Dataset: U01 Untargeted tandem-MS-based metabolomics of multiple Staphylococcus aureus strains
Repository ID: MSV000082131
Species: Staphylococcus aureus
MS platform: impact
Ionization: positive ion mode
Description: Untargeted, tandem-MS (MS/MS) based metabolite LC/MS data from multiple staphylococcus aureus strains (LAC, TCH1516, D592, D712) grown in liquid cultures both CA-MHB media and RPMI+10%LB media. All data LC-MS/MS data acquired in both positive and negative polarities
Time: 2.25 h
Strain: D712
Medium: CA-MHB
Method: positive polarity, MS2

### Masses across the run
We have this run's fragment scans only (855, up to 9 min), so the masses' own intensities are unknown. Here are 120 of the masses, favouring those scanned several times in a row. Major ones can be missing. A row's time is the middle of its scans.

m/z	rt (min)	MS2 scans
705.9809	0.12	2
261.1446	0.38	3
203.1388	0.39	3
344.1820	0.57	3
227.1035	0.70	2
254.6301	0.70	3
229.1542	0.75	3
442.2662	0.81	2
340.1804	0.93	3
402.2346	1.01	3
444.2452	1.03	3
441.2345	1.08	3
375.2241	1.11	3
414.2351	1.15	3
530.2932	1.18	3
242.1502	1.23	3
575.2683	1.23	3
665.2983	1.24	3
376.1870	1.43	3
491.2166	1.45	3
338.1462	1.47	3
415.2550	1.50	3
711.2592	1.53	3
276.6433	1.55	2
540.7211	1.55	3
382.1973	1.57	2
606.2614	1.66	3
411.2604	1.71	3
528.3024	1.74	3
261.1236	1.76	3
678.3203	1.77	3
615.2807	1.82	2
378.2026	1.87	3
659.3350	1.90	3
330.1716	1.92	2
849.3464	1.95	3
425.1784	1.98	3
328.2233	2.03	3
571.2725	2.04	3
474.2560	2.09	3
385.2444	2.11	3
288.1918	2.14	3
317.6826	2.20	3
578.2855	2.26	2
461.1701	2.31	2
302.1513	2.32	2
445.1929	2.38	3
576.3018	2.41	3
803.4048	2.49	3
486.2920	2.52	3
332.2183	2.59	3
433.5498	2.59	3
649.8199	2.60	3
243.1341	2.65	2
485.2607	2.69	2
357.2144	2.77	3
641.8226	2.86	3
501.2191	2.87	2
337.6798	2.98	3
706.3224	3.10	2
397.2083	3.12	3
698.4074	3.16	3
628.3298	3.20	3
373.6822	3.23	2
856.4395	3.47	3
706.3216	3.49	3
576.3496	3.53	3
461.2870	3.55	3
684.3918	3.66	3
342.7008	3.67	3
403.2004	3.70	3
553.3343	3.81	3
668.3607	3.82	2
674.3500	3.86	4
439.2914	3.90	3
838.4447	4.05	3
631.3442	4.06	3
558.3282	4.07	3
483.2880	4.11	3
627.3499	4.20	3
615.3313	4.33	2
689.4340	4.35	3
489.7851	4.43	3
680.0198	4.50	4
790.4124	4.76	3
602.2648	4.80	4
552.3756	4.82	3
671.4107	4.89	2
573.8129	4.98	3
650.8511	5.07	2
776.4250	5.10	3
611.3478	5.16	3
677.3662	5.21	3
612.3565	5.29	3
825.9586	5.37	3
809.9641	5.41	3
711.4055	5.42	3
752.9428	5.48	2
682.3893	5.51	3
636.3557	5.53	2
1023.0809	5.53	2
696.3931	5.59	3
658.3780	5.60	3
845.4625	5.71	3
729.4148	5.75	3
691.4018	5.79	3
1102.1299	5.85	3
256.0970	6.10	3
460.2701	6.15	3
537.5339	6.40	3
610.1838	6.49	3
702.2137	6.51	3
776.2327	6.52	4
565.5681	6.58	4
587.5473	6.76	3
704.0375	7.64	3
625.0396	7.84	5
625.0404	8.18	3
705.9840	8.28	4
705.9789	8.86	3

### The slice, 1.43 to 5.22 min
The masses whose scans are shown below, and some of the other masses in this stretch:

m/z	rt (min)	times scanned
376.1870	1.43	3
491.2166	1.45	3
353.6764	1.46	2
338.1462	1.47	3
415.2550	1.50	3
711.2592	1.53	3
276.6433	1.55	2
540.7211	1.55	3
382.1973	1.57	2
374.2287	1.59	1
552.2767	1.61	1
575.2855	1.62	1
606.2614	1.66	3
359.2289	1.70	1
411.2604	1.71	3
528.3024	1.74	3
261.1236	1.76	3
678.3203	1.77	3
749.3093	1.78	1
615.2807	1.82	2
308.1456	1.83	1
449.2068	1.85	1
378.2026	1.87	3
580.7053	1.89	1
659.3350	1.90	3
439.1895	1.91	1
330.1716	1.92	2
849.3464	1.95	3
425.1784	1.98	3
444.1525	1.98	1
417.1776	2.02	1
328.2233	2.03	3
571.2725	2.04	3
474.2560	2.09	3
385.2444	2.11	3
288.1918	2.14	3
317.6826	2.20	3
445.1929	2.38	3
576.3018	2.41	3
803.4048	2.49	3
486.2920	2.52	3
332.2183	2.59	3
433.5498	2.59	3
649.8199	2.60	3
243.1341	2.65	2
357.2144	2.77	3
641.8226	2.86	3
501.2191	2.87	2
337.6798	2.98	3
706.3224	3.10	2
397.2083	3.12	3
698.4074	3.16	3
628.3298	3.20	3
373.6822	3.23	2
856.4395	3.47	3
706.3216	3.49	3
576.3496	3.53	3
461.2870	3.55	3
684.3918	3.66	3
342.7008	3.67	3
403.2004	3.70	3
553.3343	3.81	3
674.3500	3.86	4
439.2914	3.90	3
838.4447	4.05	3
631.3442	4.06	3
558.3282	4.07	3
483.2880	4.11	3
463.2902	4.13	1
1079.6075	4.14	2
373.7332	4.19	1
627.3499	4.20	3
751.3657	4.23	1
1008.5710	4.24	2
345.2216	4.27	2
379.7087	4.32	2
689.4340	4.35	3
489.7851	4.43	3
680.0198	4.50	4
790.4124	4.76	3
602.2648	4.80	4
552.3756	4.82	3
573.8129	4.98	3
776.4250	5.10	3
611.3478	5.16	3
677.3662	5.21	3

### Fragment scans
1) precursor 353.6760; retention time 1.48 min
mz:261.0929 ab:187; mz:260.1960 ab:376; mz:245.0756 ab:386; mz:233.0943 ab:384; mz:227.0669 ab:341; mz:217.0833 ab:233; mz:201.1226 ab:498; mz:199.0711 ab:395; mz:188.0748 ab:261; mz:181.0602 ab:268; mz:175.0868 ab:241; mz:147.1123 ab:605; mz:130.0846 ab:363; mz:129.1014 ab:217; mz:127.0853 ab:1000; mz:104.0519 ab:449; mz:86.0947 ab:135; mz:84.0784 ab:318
By mass alone: 86.0947 C5H12N+.

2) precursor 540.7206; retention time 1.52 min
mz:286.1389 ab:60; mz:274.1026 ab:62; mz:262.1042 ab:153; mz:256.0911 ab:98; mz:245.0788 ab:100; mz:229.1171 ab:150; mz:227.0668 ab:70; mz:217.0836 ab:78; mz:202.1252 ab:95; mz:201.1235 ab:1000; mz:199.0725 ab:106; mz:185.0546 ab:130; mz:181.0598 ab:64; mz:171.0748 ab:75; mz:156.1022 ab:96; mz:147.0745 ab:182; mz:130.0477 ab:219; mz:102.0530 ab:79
By mass alone: 156.1022 C8H14NO2+, 147.0745 C5H11N2O3+.

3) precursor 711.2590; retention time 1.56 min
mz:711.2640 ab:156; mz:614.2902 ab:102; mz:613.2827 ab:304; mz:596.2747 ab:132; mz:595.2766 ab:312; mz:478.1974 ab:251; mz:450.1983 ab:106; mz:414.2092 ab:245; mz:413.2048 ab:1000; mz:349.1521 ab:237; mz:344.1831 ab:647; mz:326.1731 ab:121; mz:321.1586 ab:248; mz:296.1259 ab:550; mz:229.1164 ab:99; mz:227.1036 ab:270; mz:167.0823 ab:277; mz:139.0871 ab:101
Losses from the precursor: H3PO4 to 613.2827. By mass alone: 139.0871 C7H11N2O+.

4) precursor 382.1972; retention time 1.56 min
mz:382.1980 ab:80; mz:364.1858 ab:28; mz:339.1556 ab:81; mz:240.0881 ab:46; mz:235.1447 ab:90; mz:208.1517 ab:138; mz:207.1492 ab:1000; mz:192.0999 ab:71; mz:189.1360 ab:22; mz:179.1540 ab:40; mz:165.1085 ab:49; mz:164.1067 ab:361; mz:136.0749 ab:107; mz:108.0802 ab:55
Tentative composition C18H28N3O6+. (p = 0.69).
Fragment ions:
  382.1980 precursor
  339.1556 C16H23N2O6+ (C2H5N lost)
  235.1447 C13H19N2O2+ (C5H9NO4 lost)
  207.1492 C12H19N2O+ (C6H9NO5 lost)
  192.0999 C11H14NO2+ (C7H14N2O4 lost)
  164.1067 C10H14NO+
  136.0749 C8H10NO+
  108.0802 C7H10N+

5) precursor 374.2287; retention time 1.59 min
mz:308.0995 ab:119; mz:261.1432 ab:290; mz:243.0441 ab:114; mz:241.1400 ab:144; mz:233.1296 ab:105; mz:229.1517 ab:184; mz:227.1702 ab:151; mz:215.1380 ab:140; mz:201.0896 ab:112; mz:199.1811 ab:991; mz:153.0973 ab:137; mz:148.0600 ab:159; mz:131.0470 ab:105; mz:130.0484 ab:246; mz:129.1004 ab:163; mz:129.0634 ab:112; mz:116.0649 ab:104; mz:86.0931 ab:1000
Tentative composition C17H32N3O6+. (p = 0.58).
Chance of each structure for C17H31N3O6 [M+H]+:
  Leu-Leu-Glu, CC(C)CC(N)C(=O)NC(CC(C)C)C(=O)NC(CCC(=O)O)C(=O)O (0.20)
  Ile-Ile-Glu, CCC(C)C(N)C(=O)NC(C(=O)NC(CCC(=O)O)C(=O)O)C(C)CC (0.12)
  Leu-Ile-Glu, CCC(C)C(NC(=O)C(N)CC(C)C)C(=O)NC(CCC(=O)O)C(=O)O (0.05)
  Ile-Leu-Glu, CCC(C)C(N)C(=O)NC(CC(C)C)C(=O)NC(CCC(=O)O)C(=O)O (0.05)
  something else (0.58)
Fragment ions:
  261.1432 C11H21N2O5+ (C6H11NO lost)
  241.1400 C8H21N2O6+ (C9H11N lost)
  229.1517 C11H21N2O3+ (C6H11NO3 lost)
  215.1380 C10H19N2O3+ (C7H13NO3 lost)
  201.0896 C13H13O2+
  199.1811 C11H23N2O+ (C6H9NO5 lost)
  148.0600 C5H10NO4+
  130.0484 C5H8NO3+
  129.1004 C6H13N2O+

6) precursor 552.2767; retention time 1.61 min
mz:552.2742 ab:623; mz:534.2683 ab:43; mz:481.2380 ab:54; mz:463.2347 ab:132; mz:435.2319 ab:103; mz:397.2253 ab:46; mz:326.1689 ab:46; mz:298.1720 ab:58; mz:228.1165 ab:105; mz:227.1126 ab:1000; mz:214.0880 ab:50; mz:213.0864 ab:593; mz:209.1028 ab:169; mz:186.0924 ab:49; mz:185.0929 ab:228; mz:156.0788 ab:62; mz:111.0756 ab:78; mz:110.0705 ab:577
Ion C24H38N7O8+, likely [M+H]+ of C24H37N7O8; structure open. (p = 0.77).
Fragment ions:
  552.2742 precursor
  534.2683 C24H36N7O7+ (H2O lost)
  481.2380 C21H33N6O7+ (C3H5NO lost)
  435.2319 C20H31N6O5+ (C4H7NO3 lost)
  397.2253 C15H33N4O8+ (C9H5N3 lost)
  156.0788 C11H10N+
  110.0705 C5H8N3+

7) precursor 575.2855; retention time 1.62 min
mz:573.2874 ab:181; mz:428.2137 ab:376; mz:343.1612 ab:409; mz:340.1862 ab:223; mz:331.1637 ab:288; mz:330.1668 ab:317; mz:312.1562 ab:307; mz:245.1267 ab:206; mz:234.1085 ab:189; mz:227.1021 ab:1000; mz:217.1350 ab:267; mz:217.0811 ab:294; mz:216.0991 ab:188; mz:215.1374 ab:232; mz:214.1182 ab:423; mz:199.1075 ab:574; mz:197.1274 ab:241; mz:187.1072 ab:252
Tentatively NC(=O)CCC(NC(=O)C1CCCN1C(=O)C1CCCN1C(=O)C(N)Cc1ccccc1)C(=O)NC(CO)C(=O)O or a related isomer (C27H38N6O8, [M+H]+). This scan alone may not settle the call. (p = 0.61).
Fragment ions:
  331.1637 C18H23N2O4+
  245.1267 C14H17N2O2+
  215.1374 C10H19N2O3+
  214.1182 C9H16N3O3+
  199.1075 C9H15N2O3+
  197.1274 C10H17N2O2+
  187.1072 C8H15N2O3+

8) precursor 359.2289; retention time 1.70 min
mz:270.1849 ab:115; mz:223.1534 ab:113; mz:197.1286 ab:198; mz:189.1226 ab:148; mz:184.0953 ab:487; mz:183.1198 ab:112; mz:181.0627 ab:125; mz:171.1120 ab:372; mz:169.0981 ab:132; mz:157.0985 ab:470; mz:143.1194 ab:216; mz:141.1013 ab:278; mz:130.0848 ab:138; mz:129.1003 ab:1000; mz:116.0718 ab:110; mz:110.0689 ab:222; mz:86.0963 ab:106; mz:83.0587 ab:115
Tentative composition C16H31N4O5+. This scan alone may not settle the call. (p = 0.79).
Fragment ions:
  197.1286 C10H17N2O2+ (C6H14N2O3 lost)
  189.1226 C8H17N2O3+ (C8H14N2O2 lost)
  184.0953 C9H14NO3+ (C7H17N3O2 lost)
  171.1120 C8H15N2O2+ (C8H16N2O3 lost)
  141.1013 C7H13N2O+
  130.0848 C6H12NO2+
  129.1003 C6H13N2O+
  86.0963 C5H12N+
  83.0587 C4H7N2+

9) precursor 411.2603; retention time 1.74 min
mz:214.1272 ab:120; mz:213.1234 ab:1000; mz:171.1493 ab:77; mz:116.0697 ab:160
[M+H]+ of C20H34N4O5; probably CC(C)C(N)C(=O)NC(C(=O)N1CCCC1C(=O)N1CCCC1C(=O)O)C(C)C or a near isomer. (p = 0.78). Class: Polypeptides.
Fragment ions:
  213.1234 C10H17N2O3+ (C10H18N2O2 lost)
  171.1493 C9H19N2O+
  116.0697 C5H10NO2+

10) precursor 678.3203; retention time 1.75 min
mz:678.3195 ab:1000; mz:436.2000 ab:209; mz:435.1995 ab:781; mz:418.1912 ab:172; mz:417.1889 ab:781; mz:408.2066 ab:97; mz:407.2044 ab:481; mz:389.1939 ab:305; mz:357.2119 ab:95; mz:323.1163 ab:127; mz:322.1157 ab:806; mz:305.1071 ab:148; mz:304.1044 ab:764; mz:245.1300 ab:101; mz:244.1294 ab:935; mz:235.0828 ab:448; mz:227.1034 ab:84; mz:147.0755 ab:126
Tentative composition C29H44N9O10+. (p = 0.61).
Fragment ions:
  678.3195 precursor
  147.0755 C5H11N2O3+

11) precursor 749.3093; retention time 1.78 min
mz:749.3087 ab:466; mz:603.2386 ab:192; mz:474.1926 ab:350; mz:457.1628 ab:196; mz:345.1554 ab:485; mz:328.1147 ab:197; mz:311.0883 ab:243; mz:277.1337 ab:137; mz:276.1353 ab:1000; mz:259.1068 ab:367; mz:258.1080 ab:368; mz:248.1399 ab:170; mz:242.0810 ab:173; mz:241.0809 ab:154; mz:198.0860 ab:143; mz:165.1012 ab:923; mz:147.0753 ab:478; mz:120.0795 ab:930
Tentative composition C32H45N8O13+. (p = 0.59).
Chance of each structure for C32H44N8O13 [M+H]+:
  C=C(NC(=O)C(CCC(N)=O)NC(=O)C(N)Cc1ccccc1)C(=O)NC(CCC(=O)O)C(=O)NC(CCC(=O)O)C(=O)NC(CCC(N)=O)C(=O)O (in silico) (0.12)
  something else (0.88)
Fragment ions:
  749.3087 precursor
  259.1068 C14H15N2O3+
  242.0810 C14H12NO3+
  198.0860 C8H12N3O3+
  165.1012 C9H13N2O+
  147.0753 C5H11N2O3+
  120.0795 C8H10N+

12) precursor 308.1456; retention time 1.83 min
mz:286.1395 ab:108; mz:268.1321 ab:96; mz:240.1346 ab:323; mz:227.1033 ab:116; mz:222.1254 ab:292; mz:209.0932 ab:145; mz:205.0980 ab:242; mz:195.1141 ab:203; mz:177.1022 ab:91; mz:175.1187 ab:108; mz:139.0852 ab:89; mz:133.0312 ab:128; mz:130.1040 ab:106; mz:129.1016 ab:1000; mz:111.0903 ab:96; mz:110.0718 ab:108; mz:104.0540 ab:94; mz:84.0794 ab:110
Tentatively Ritlecitinib, C=CC(=O)N1CC(Nc2ncnc3[nH]ccc23)CCC1C or a related isomer (C15H19N5O, [M+Na]+). This scan alone may not settle the call. (p = 0.57).
Chance of each structure for C15H19N5O [M+Na]+:
  Ritlecitinib, C=CC(=O)N1CC(Nc2ncnc3[nH]ccc23)CCC1C (0.31)
  something else (0.69)
Fragment ions:
  177.1022 C10H13N2O+ (C5H6N3Na lost)
  175.1187 C9H16N2Na+ (C6H3N3O lost)
  139.0852 C7H11N2O+ (C8H8N3Na lost)
  129.1016 C6H13N2O+ (C9H6N3Na lost)
  111.0903 C6H11N2+ (C9H8N3NaO lost)
  84.0794 C5H10N+

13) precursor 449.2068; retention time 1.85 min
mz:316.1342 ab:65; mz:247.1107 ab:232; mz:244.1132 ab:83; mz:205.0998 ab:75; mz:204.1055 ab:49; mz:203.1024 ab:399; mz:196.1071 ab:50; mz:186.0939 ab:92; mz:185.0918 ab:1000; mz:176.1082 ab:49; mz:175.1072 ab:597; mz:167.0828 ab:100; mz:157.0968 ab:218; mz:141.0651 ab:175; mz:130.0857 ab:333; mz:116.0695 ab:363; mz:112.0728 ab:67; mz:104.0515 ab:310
Tentatively CSCCC(NC(=O)C(NC(=O)C(N)C(C)O)C(C)O)C(=O)N1CCCC1C(=O)O or a related isomer (C18H32N4O7S, [M+H]+). (p = 0.60). Class: Carboxylic acids and derivatives.
Fragment ions:
  247.1107 C10H19N2O3S+
  203.1024 C8H15N2O4+
  196.1071 C9H14N3O2+
  185.0918 C8H13N2O3+
  175.1072 C7H15N2O3+
  167.0828 C5H15N2O2S+
  157.0968 C7H13N2O2+
  141.0651 C6H9N2O2+
  130.0857 C6H12NO2+
  116.0695 C5H10NO2+
  104.0515 C4H10NS+

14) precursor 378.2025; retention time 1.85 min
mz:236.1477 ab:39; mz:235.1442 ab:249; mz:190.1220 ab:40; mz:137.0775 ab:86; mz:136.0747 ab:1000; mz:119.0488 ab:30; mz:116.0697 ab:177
[M+H]+ of C19H27N3O5; probably Tyr-Val-Pro, CC(C)C(NC(=O)C(N)Cc1ccc(O)cc1)C(=O)N1CCCC1C(=O)O or a near isomer. (p = 0.79).
Fragment ions:
  235.1442 C13H19N2O2+ (C6H9NO3 lost)
  190.1220 C12H16NO+ (C7H12N2O4 lost)
  136.0747 C8H10NO+
  116.0697 C5H10NO2+

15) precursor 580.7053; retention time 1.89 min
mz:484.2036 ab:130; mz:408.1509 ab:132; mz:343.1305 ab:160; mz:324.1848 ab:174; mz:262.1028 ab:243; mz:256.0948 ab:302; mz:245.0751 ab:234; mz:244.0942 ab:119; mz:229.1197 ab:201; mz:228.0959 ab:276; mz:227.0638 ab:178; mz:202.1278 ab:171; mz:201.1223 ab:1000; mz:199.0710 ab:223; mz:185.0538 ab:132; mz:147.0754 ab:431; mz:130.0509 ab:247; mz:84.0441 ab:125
By mass alone: 84.0441 C4H6NO+.

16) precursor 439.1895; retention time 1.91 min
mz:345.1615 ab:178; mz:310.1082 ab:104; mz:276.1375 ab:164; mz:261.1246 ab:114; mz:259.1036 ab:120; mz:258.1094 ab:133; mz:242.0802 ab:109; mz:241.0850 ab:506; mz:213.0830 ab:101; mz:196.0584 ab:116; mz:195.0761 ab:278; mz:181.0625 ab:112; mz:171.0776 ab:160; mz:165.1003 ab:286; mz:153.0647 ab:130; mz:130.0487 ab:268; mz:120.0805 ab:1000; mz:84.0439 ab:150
By mass alone: 120.0805 C8H10N+, 84.0439 C4H6NO+. Possible markers: 120.0805 (phenylalanine immonium).

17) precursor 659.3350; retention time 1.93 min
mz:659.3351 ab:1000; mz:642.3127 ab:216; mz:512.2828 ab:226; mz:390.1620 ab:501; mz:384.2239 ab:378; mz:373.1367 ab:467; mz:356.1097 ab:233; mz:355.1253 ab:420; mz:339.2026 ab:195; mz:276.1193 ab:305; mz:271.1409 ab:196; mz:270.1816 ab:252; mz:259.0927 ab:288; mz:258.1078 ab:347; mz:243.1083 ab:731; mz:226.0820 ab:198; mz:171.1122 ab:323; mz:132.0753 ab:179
Ion C27H47N8O11+, likely [M+H]+ of C27H46N8O11; structure open. (p = 0.89).
Chance of each structure for C27H46N8O11 [M+H]+:
  CCC(C)C(N)C(=O)NCC(=O)NC(C(=O)NC(CC(N)=O)C(=O)NC(CCC(N)=O)C(=O)NC(CCC(=O)O)C(=O)O)C(C)C (in silico) (0.16)
  something else (0.84)
Fragment ions:
  659.3351 precursor
  373.1367 C14H21N4O8+
  171.1122 C8H15N2O2+
  132.0753 C4H10N3O2+

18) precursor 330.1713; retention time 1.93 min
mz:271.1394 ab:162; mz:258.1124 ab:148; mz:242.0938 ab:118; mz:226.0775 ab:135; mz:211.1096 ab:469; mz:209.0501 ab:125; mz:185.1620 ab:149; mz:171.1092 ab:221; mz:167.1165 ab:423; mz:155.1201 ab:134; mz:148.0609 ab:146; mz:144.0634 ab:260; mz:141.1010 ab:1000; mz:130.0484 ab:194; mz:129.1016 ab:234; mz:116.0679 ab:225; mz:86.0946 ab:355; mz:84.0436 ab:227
By mass alone: 86.0946 C5H12N+. Possible markers: 86.0946 (leucine or isoleucine immonium).

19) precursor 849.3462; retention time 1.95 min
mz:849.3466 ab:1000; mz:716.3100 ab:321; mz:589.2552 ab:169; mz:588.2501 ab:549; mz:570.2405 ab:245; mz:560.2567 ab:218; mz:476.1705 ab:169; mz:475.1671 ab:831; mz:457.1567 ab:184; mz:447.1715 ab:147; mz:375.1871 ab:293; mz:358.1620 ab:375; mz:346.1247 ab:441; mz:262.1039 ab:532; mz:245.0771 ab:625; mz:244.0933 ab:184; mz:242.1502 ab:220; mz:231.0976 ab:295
Tentative composition C33H53N8O18+. (p = 0.67)

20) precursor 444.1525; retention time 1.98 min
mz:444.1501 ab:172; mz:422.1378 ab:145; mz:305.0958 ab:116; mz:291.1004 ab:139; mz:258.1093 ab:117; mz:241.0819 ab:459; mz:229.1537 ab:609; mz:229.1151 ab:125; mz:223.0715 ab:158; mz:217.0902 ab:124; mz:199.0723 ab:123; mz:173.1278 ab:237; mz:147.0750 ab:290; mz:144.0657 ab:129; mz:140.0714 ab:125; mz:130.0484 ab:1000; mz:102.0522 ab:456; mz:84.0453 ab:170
By mass alone: 147.0750 C5H11N2O3+, 84.0453 C4H6NO+. Possible markers: 84.0453 (glutamate or glutamine fragment).

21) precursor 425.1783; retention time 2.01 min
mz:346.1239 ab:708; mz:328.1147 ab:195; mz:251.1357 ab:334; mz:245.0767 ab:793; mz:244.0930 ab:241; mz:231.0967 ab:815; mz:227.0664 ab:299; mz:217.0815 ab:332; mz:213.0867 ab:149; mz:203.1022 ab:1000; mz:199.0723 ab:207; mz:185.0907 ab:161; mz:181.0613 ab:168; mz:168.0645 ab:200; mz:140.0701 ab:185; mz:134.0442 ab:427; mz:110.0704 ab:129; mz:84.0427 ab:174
Unknown.

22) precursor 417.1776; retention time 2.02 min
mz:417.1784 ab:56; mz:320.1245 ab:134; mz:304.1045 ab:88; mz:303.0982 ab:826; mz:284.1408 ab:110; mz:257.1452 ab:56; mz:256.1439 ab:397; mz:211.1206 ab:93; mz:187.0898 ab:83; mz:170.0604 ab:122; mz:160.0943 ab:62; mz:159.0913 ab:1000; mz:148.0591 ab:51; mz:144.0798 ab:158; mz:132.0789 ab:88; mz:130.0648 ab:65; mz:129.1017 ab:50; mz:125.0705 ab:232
[M+H]+ of C20H24N4O6; probably O=C(O)CC(NC(=O)C(Cc1c[nH]c2ccccc12)NC(=O)C1CCCN1)C(=O)O or a near isomer. (p = 0.75).
Fragment ions:
  417.1784 precursor
  320.1245 C15H18N3O5+ (C5H7NO lost)
  256.1439 C15H18N3O+ (C5H7NO5 lost)
  211.1206 C14H15N2+
  170.0604 C11H8NO+
  159.0913 C10H11N2+
  148.0591 C5H10NO4+
  144.0798 C10H10N+
  132.0789 C9H10N+
  130.0648 C9H8N+
  129.1017 C6H13N2O+
  125.0705 C6H9N2O+

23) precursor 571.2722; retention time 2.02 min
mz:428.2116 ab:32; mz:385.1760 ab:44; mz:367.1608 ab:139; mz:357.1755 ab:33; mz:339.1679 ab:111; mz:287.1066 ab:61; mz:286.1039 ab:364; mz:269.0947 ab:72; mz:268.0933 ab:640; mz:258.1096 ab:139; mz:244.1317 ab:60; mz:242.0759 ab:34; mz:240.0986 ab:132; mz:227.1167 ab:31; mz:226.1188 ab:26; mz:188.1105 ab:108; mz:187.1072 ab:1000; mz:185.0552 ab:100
Ion C24H39N6O10+, likely [M+H]+ of C24H38N6O10; structure open. (p = 0.81).
Fragment ions:
  385.1760 C21H25N2O5+
  244.1317 C15H18NO2+
  187.1072 C8H15N2O3+

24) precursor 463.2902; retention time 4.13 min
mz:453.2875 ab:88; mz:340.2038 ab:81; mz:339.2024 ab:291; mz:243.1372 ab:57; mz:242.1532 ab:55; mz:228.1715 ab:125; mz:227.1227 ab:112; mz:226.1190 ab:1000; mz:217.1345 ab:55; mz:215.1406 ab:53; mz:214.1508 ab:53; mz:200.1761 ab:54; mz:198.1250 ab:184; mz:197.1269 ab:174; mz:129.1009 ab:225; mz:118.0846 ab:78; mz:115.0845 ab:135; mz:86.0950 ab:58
Tentative composition C24H39N4O5+. This spectrum alone may not be enough to confirm it. (p = 0.63).
Fragment ions:
  243.1372 C16H19O2+
  242.1532 C16H20NO+
  198.1250 C14H16N+
  197.1269 C10H17N2O2+
  129.1009 C6H13N2O+
  118.0846 C5H12NO2+
  86.0950 C5H12N+

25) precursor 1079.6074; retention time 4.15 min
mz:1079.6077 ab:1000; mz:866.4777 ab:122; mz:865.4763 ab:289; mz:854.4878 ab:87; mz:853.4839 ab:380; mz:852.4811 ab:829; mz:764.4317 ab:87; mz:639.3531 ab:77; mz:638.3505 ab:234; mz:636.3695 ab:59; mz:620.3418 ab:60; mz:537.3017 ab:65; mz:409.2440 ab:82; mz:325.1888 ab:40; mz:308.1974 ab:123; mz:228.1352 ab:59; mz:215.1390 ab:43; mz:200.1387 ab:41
Tentatively CCC(C)C(NC(=O)C(N)CC(N)=O)C(=O)N1CCCC1C(=O)N1CCCC1C(=O)NC(CC(C)C)C(=O)NC(C(=O)NC(CCC(N)=O)C(=O)NC(C(=O)N1CCCC1C(=O)NC(C(=O)O)C(C)C)C(C)O)C(C)O or a related isomer (C49H82N12O15, [M+H]+). (p = 0.51). Class: Polypeptides.
Chance of each structure for C49H82N12O15 [M+H]+:
  CCC(C)C(NC(=O)C(N)CC(N)=O)C(=O)N1CCCC1C(=O)N1CCCC1C(=O)NC(CC(C)C)C(=O)NC(C(=O)NC(CCC(N)=O)C(=O)NC(C(=O)N1CCCC1C(=O)NC(C(=O)O)C(C)C)C(C)O)C(C)O (0.34)
  CC(C)CC(NC(=O)C1CCCN1C(=O)C1CCCN1C(=O)C(CC(C)C)NC(=O)C(N)CC(N)=O)C(=O)NC(C(=O)NC(CCC(N)=O)C(=O)NC(C(=O)N1CCCC1C(=O)NC(C(=O)O)C(C)C)C(C)O)C(C)O (in silico) (0.03)
  something else (0.63)
Fragment ions:
  1079.6077 precursor
  215.1390 C10H19N2O3+
  200.1387 C9H18N3O2+

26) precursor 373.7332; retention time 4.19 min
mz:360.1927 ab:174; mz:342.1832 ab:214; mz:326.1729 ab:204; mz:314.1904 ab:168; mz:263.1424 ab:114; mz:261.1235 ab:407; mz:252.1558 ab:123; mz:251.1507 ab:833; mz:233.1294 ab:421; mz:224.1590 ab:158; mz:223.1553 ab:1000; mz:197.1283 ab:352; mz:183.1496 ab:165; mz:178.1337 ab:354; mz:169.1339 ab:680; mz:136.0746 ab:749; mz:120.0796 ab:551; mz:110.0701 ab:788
By mass alone: 169.1339 C9H17N2O+.

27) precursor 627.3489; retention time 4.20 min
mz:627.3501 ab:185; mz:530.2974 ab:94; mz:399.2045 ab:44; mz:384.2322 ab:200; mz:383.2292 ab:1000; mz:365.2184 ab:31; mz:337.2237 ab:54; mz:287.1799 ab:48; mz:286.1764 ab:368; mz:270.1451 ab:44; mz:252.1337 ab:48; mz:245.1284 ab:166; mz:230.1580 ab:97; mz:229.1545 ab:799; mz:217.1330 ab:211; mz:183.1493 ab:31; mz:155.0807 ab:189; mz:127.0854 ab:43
[M+H]+ of C32H46N6O7; probably Isoleucine, L-prolyl-phenylalanyl-prolylglycyl-prolyl-, CCC(C)C(NC(=O)C1CCCN1C(=O)CNC(=O)C1CCCN1C(=O)C(Cc1ccccc1)NC(=O)C1CCCN1)C(=O)O or a near isomer. (p = 0.71).
Fragment ions:
  627.3501 precursor
  252.1337 C12H18N3O3+
  245.1284 C14H17N2O2+
  229.1545 C11H21N2O3+
  217.1330 C13H17N2O+
  155.0807 C7H11N2O2+
  127.0854 C6H11N2O+

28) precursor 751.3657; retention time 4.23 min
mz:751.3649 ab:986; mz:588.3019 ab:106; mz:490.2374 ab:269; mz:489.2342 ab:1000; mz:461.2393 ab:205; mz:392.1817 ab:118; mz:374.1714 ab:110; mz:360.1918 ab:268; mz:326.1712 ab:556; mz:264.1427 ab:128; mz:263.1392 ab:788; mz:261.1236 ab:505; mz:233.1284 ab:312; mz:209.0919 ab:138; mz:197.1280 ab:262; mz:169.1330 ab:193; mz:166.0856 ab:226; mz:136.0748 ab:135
[M+H]+ of C38H50N6O10; probably CC(C)C(NC(=O)C1CCCN1C(=O)C(N)Cc1ccc(O)cc1)C(=O)NC(CCC(=O)O)C(=O)N1CCCC1C(=O)NC(Cc1ccccc1)C(=O)O or a near isomer. (p = 0.78). Class: Carboxylic acids and derivatives.
Fragment ions:
  751.3649 precursor
  263.1392 C14H19N2O3+
  261.1236 C14H17N2O3+
  233.1284 C13H17N2O2+
  209.0919 C10H13N2O3+
  197.1280 C10H17N2O2+
  169.1330 C9H17N2O+
  166.0856 C9H12NO2+
  136.0748 C8H10NO+

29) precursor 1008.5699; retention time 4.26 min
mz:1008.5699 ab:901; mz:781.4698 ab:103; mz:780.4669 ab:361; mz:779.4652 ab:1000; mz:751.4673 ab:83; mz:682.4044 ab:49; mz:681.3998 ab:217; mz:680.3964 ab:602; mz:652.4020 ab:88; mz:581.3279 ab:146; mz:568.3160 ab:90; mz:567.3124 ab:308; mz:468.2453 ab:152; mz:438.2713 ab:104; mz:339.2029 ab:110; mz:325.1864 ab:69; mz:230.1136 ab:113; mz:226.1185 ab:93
Tentatively CCC(C)C(NC(=O)C(CCC(=O)O)NC(=O)C(CC(C)C)NC(=O)C(CCC(N)=O)NC(=O)C1CCCN1C(=O)C(N)C(C)C)C(=O)NC(C(=O)N1CCCC1C(=O)NC(CC(N)=O)C(=O)O)C(C)C or a related isomer (C46H77N11O14, [M+H]+). (p = 0.64).
Fragment ions:
  1008.5699 precursor
  226.1185 C10H16N3O3+

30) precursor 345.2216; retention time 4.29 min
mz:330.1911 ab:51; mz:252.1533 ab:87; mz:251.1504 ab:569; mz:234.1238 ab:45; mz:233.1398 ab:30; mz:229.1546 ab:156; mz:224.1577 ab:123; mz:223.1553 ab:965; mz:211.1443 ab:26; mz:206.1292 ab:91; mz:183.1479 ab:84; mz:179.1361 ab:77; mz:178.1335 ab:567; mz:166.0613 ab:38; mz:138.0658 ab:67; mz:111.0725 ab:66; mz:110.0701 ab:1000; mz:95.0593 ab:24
Probably not a sample metabolite as such: magnesium adduct ion, MgC13H34N2O5Na+. (p = 0.51)

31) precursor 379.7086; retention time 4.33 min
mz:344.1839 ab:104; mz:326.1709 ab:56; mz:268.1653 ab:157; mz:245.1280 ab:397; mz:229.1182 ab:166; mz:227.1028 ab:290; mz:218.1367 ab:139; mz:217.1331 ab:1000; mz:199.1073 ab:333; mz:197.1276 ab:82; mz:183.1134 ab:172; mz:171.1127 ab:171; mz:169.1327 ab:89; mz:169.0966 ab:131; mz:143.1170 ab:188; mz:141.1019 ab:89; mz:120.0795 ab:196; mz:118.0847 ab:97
By mass alone: 118.0847 C5H12NO2+.

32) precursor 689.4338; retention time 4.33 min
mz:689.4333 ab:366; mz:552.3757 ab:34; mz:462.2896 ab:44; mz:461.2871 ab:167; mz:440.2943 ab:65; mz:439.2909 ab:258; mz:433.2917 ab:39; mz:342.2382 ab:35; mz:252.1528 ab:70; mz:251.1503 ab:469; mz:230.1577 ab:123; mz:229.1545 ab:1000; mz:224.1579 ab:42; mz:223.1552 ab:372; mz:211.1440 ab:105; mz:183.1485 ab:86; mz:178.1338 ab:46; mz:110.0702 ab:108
Tentatively CC(C)CC(NC(=O)C1CCCN1C(=O)C(CC(C)C)NC(=O)C1CCCN1C(=O)C(CC(C)C)NC(=O)C(N)Cc1cnc[nH]1)C(=O)O or a related isomer (C34H56N8O7, [M+H]+). (p = 0.51).
Chance of each structure for C34H56N8O7 [M+H]+:
  CC(C)CC(NC(=O)C1CCCN1C(=O)C(CC(C)C)NC(=O)C1CCCN1C(=O)C(CC(C)C)NC(=O)C(N)Cc1cnc[nH]1)C(=O)O (0.31)
  CC(C)CC(N)C(=O)NC(Cc1cnc[nH]1)C(=O)NC(CC(C)C)C(=O)N1CCCC1C(=O)NC(CC(C)C)C(=O)N1CCCC1C(=O)O (0.04)
  something else (0.65)
Fragment ions:
  689.4333 precursor
  229.1545 C11H21N2O3+
  223.1552 C11H19N4O+
  211.1440 C11H19N2O2+
  183.1485 C10H19N2O+
  178.1338 C10H16N3+
  110.0702 C5H8N3+

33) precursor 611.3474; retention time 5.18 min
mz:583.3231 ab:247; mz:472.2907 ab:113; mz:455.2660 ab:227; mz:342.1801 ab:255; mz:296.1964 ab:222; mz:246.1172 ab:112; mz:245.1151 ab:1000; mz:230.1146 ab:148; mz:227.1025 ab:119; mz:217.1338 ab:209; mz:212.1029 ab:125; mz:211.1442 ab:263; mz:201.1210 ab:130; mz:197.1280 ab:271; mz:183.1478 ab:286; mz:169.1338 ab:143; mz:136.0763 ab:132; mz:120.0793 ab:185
By mass alone: 169.1338 C9H17N2O+.

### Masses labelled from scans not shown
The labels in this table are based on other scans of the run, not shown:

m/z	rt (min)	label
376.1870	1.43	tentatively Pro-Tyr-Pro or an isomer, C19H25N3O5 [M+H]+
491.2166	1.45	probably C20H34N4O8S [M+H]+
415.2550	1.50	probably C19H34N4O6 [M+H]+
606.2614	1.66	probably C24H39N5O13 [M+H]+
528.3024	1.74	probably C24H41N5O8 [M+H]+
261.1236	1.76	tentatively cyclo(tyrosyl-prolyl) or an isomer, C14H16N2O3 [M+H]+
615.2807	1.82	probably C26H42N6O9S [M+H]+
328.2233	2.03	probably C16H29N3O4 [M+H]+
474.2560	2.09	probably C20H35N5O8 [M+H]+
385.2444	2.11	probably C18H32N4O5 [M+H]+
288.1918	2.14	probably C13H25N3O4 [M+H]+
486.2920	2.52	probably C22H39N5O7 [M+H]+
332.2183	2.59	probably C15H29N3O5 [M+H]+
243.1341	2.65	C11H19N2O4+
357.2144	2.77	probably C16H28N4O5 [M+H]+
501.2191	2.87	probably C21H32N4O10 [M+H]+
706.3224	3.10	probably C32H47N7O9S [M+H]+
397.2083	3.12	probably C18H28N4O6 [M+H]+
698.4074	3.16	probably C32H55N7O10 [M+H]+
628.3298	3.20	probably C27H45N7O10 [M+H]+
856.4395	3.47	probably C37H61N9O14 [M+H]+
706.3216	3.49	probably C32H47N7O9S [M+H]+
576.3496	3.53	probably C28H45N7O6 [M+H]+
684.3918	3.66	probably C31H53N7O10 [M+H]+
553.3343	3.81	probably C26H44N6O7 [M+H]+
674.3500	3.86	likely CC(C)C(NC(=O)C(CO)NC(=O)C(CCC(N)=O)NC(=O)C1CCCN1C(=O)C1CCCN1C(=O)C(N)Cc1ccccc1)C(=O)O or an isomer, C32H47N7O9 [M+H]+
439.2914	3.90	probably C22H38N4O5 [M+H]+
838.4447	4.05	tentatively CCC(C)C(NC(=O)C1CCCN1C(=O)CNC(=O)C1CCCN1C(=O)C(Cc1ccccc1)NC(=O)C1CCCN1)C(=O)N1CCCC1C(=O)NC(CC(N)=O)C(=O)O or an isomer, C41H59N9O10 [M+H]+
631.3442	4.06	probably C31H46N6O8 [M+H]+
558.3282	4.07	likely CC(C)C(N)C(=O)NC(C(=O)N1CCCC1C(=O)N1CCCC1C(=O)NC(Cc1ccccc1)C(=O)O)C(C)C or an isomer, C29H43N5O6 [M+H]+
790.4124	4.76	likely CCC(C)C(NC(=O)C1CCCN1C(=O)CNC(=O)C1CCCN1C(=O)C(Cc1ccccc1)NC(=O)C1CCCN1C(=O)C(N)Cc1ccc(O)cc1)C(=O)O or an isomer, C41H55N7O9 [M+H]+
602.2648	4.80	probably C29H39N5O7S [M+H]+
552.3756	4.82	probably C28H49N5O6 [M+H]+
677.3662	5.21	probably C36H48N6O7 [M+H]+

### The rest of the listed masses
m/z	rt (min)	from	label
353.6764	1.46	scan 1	unlabelled
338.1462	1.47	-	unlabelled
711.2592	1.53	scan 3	unlabelled
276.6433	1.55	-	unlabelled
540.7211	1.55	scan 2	unlabelled
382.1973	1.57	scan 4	tentatively C18H28N3O6+
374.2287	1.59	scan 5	tentatively C17H32N3O6+
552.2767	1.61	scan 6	probably C24H37N7O8 [M+H]+
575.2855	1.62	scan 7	tentatively NC(=O)CCC(NC(=O)C1CCCN1C(=O)C1CCCN1C(=O)C(N)Cc1ccccc1)C(=O)NC(CO)C(=O)O or an isomer, C27H38N6O8 [M+H]+
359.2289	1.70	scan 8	tentatively C16H31N4O5+
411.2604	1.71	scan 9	likely CC(C)C(N)C(=O)NC(C(=O)N1CCCC1C(=O)N1CCCC1C(=O)O)C(C)C or an isomer, C20H34N4O5 [M+H]+
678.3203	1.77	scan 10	tentatively C29H44N9O10+
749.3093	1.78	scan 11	tentatively C32H45N8O13+
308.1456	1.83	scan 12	tentatively Ritlecitinib or an isomer, C15H19N5O [M+Na]+
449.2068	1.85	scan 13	tentatively CSCCC(NC(=O)C(NC(=O)C(N)C(C)O)C(C)O)C(=O)N1CCCC1C(=O)O or an isomer, C18H32N4O7S [M+H]+
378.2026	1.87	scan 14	likely Tyr-Val-Pro or an isomer, C19H27N3O5 [M+H]+
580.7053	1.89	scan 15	unlabelled
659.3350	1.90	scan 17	probably C27H46N8O11 [M+H]+
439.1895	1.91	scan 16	unlabelled
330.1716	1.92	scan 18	unlabelled
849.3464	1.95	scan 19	tentatively C33H53N8O18+
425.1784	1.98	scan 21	unlabelled
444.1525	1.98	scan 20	unlabelled
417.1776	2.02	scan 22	likely O=C(O)CC(NC(=O)C(Cc1c[nH]c2ccccc12)NC(=O)C1CCCN1)C(=O)O or an isomer, C20H24N4O6 [M+H]+
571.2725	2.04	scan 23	probably C24H38N6O10 [M+H]+
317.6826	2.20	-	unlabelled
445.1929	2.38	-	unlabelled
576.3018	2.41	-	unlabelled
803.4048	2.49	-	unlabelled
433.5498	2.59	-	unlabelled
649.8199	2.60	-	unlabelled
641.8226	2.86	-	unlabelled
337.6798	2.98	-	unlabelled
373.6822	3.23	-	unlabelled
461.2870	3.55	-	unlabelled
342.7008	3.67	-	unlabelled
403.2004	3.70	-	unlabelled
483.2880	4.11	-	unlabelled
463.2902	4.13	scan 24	tentatively C24H39N4O5+
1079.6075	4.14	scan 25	tentatively CCC(C)C(NC(=O)C(N)CC(N)=O)C(=O)N1CCCC1C(=O)N1CCCC1C(=O)NC(CC(C)C)C(=O)NC(C(=O)NC(CCC(N)=O)C(=O)NC(C(=O)N1CCCC1C(=O)NC(C(=O)O)C(C)C)C(C)O)C(C)O or an isomer, C49H82N12O15 [M+H]+
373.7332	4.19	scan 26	unlabelled
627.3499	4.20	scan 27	likely Isoleucine, L-prolyl-phenylalanyl-prolylglycyl-prolyl- or an isomer, C32H46N6O7 [M+H]+
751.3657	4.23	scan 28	likely CC(C)C(NC(=O)C1CCCN1C(=O)C(N)Cc1ccc(O)cc1)C(=O)NC(CCC(=O)O)C(=O)N1CCCC1C(=O)NC(Cc1ccccc1)C(=O)O or an isomer, C38H50N6O10 [M+H]+
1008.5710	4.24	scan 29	tentatively CCC(C)C(NC(=O)C(CCC(=O)O)NC(=O)C(CC(C)C)NC(=O)C(CCC(N)=O)NC(=O)C1CCCN1C(=O)C(N)C(C)C)C(=O)NC(C(=O)N1CCCC1C(=O)NC(CC(N)=O)C(=O)O)C(C)C or an isomer, C46H77N11O14 [M+H]+
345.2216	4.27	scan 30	probably a magnesium adduct ion
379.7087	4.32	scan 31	unlabelled
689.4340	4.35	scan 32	tentatively CC(C)CC(NC(=O)C1CCCN1C(=O)C(CC(C)C)NC(=O)C1CCCN1C(=O)C(CC(C)C)NC(=O)C(N)Cc1cnc[nH]1)C(=O)O or an isomer, C34H56N8O7 [M+H]+
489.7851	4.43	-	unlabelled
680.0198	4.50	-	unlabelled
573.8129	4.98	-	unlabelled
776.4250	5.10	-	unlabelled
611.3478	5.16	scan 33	unlabelled